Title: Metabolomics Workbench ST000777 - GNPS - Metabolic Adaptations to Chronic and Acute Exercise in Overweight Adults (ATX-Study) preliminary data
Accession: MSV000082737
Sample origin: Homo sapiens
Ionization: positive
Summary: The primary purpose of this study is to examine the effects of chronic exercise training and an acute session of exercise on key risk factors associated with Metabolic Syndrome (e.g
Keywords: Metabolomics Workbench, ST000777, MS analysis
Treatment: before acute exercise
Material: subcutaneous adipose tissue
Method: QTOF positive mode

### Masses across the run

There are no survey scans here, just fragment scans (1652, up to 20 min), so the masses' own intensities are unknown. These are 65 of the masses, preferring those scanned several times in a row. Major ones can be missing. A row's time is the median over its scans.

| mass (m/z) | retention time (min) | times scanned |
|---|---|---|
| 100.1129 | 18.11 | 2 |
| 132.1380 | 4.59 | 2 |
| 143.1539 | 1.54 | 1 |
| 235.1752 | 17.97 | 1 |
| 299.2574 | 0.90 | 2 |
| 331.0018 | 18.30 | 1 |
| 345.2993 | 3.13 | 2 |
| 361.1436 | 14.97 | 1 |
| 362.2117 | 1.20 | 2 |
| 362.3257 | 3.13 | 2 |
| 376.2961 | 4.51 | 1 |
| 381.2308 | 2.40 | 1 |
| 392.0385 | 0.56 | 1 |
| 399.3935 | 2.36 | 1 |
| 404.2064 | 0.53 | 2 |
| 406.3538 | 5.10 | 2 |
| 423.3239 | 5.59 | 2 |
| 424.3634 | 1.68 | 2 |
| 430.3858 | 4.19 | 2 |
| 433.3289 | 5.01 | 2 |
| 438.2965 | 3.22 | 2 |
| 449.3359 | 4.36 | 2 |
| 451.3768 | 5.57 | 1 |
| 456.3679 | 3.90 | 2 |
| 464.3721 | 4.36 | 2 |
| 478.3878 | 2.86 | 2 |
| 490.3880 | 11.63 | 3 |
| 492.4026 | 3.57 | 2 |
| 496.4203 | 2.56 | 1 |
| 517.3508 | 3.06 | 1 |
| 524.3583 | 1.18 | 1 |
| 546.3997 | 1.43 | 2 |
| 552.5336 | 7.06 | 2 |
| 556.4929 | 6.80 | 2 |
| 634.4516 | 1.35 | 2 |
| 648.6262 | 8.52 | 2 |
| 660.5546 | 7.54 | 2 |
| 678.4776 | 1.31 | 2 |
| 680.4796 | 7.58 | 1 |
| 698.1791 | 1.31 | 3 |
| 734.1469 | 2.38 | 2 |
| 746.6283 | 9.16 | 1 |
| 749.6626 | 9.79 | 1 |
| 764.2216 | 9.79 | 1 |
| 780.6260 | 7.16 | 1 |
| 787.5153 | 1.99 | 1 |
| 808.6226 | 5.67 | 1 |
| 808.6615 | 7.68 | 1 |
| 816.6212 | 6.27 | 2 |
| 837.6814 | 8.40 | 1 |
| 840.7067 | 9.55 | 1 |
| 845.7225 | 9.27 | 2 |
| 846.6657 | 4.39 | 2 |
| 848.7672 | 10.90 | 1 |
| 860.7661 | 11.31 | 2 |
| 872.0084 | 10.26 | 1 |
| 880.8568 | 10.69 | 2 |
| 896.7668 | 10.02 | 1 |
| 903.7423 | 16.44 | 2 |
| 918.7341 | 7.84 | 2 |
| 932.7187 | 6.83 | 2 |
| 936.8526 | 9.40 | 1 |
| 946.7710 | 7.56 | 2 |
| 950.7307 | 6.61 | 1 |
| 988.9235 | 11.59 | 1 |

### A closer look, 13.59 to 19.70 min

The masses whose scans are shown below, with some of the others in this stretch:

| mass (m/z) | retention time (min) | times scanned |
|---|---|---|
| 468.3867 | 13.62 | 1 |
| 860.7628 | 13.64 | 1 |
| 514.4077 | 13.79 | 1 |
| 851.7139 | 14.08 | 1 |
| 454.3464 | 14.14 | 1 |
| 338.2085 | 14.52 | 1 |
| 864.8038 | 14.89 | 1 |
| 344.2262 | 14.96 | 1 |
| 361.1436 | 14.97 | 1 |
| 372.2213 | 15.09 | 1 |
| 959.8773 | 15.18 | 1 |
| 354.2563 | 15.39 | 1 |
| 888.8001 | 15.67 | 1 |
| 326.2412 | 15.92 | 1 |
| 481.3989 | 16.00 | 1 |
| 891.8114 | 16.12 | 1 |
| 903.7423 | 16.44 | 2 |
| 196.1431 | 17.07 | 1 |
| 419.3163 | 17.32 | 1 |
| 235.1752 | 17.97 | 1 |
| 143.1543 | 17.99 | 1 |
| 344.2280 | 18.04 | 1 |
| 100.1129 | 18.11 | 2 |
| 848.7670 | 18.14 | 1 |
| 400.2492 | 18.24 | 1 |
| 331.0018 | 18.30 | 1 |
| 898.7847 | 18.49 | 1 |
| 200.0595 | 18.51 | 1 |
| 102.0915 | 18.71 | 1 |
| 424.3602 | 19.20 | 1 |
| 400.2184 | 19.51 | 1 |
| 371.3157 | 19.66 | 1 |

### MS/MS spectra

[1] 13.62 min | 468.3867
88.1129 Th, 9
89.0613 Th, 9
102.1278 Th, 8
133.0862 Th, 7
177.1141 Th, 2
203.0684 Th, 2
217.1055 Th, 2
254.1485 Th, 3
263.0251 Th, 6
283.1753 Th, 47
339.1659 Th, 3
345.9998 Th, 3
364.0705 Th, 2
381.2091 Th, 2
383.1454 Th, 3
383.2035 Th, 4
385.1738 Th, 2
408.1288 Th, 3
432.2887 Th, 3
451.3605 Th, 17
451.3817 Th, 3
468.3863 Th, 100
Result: Likely formula C24H50O7 ([M+NH4]+, ion C24H54NO7+). A better scan would help confirm this. (p = 0.91).
Assigned peaks: m/z 283.1753 C12H27O7+; m/z 451.3605 C24H51O7+; m/z 468.3863 precursor
Possible structures for C24H50O7 [M+NH4]+ (probability): Hexaethylene glycol monododecyl ether, CCCCCCCCCCCCOCCOCCOCCOCCOCCOCCO 0.41; CCCCCCCCCCC(C)OCCOCCOCCOCCOCCOCCO (in silico) 0.04; CCCCCCCC(CCCC)OCCOCCOCCOCCOCCOCCO 0.03; none of these 0.52

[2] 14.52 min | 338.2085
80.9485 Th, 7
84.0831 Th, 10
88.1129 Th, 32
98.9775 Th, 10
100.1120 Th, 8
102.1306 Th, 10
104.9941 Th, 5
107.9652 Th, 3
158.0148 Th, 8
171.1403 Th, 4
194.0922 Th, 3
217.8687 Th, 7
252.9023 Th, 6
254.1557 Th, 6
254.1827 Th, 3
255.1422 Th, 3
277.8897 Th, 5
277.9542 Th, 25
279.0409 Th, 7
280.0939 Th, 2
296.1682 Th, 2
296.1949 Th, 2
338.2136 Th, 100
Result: By mass alone: 100.1120 C6H14N+, 88.1129 C5H14N+. No confident formula. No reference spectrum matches.

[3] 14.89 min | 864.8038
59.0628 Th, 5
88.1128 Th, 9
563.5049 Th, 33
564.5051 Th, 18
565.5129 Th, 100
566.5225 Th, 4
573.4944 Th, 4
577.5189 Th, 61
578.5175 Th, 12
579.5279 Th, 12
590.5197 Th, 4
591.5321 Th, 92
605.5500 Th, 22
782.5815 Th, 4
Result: Ion formula C54H106NO6+; adduct and structure open. (p = 1.00).
Assigned peaks: m/z 563.5049 C36H67O4+; m/z 577.5189 C37H69O4+; m/z 578.5175 C36H68NO4+; m/z 591.5321 C38H71O4+; m/z 605.5500 C39H73O4+

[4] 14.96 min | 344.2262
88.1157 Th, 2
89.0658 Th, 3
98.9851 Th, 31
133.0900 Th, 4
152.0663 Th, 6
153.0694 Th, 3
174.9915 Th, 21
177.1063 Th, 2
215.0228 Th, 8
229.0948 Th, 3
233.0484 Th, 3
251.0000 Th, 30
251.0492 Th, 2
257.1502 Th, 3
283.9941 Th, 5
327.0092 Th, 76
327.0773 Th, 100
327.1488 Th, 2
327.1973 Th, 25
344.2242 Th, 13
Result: Ion formula probably C14H34NO8+. The call may need more than this one scan. Some main peaks are unassigned, so the spectrum may be mixed.

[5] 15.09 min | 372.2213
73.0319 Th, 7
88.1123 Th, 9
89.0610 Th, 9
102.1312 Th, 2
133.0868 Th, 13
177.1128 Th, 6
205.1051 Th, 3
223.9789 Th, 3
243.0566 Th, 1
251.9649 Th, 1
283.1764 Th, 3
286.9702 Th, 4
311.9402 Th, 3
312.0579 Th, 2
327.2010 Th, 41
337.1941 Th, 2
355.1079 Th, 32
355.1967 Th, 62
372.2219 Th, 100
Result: Precursor loses NH3 to 355.1967, CH3NO to 327.2010. By mass alone: 133.0868 C6H13O3+, 88.1123 C5H14N+. No confident formula. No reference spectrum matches.

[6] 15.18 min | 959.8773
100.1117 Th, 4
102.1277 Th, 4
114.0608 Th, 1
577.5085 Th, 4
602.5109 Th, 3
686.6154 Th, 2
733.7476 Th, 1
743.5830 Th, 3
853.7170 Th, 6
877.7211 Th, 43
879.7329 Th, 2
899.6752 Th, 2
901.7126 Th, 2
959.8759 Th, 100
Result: By mass alone: 102.1277 C6H16N+, 100.1117 C6H14N+. No confident formula. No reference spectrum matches.

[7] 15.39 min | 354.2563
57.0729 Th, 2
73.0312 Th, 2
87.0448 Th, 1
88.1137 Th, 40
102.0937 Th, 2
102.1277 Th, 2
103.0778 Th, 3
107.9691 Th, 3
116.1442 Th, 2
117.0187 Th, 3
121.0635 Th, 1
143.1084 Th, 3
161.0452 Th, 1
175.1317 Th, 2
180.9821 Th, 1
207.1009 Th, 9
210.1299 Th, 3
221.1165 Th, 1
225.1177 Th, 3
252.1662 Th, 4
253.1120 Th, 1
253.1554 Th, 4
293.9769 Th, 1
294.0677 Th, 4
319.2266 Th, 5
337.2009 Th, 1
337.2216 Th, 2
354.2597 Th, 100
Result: By mass alone: 117.0187 C4H5O4+, 116.1442 C7H18N+. No confident formula. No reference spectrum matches.

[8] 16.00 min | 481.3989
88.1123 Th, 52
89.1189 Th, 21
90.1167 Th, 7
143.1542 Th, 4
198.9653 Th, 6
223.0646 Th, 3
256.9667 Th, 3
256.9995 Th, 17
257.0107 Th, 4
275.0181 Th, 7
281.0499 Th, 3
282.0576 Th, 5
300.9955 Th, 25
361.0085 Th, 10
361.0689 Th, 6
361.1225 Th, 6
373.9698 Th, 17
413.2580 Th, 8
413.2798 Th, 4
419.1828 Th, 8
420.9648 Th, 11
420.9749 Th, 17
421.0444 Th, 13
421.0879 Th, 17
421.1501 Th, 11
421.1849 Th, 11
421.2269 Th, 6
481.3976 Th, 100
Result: By mass alone: 143.1542 C8H19N2+, 88.1123 C5H14N+. No confident formula. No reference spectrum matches.

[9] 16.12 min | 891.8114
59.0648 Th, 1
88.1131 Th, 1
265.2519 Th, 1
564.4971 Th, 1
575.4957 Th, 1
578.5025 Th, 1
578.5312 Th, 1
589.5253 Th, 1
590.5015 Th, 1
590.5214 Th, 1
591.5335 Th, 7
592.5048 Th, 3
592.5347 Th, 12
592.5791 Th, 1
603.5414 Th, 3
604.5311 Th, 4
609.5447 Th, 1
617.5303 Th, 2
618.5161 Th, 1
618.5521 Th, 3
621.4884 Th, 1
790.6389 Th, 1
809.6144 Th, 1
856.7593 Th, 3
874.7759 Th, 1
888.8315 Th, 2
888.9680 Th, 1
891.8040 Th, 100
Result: No confident formula. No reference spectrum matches. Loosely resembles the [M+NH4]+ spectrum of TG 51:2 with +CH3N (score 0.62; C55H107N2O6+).

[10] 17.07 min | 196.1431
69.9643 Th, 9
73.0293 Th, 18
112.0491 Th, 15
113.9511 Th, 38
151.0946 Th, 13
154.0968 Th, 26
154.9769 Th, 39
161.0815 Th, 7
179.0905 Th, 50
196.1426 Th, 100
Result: Precursor loses C3H6 to 154.0968. By mass alone: 154.0968 C7H12N3O+. No confident formula. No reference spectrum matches.

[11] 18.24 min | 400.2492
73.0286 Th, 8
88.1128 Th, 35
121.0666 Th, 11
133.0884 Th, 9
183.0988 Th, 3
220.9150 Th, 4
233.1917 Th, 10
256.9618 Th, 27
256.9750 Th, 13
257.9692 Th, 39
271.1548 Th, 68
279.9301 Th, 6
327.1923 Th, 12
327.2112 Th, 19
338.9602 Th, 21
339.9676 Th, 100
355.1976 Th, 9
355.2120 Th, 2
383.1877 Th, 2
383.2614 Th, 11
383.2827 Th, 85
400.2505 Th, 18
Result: By mass alone: 88.1128 C5H14N+, 73.0286 C3H5O2+. No confident formula. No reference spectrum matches.

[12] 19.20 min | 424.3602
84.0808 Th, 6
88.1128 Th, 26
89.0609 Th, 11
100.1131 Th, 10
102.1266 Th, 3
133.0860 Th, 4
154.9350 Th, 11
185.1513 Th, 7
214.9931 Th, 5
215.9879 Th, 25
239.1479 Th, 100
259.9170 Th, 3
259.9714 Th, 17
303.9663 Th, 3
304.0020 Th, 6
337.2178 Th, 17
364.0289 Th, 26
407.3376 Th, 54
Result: By mass alone: 100.1131 C6H14N+, 88.1128 C5H14N+, 84.0808 C5H10N+. No confident formula. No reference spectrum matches.

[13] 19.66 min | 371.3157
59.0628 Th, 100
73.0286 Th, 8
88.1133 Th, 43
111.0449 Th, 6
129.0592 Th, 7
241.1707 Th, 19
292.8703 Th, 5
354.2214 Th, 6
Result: By mass alone: 111.0449 C6H7O2+, 73.0286 C3H5O2+. No confident formula. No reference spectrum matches.

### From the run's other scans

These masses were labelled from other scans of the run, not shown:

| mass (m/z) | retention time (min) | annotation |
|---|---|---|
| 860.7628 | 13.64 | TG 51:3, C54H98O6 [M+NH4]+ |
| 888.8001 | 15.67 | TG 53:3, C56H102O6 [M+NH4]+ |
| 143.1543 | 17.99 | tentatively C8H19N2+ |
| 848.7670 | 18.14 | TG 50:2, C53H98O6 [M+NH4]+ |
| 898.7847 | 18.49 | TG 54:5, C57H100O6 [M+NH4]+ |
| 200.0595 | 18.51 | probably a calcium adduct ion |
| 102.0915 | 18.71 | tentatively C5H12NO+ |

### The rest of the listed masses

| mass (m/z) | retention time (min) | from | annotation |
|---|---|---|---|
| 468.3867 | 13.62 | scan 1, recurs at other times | probably C24H50O7 [M+NH4]+ (perhaps background, or a peak's tail) |
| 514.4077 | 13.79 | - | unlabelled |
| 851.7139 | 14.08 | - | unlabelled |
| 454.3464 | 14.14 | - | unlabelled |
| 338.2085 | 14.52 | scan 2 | unlabelled |
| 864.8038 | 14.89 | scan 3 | C54H106NO6+ |
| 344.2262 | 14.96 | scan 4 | tentatively C14H34NO8+ (the spectrum may be mixed) |
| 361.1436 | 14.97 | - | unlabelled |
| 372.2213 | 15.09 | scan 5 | unlabelled |
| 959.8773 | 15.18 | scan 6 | unlabelled |
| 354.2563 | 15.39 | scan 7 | unlabelled |
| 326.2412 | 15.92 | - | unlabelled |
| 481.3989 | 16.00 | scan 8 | unlabelled |
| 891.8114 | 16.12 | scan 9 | unlabelled |
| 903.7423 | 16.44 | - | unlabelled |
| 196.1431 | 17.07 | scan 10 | unlabelled |
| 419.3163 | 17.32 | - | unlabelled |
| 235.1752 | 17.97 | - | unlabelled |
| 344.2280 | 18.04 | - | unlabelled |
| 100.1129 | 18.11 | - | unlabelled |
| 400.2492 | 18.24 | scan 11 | unlabelled |
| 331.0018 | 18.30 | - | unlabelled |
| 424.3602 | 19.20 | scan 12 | unlabelled |
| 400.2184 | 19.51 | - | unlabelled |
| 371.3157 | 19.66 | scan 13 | unlabelled |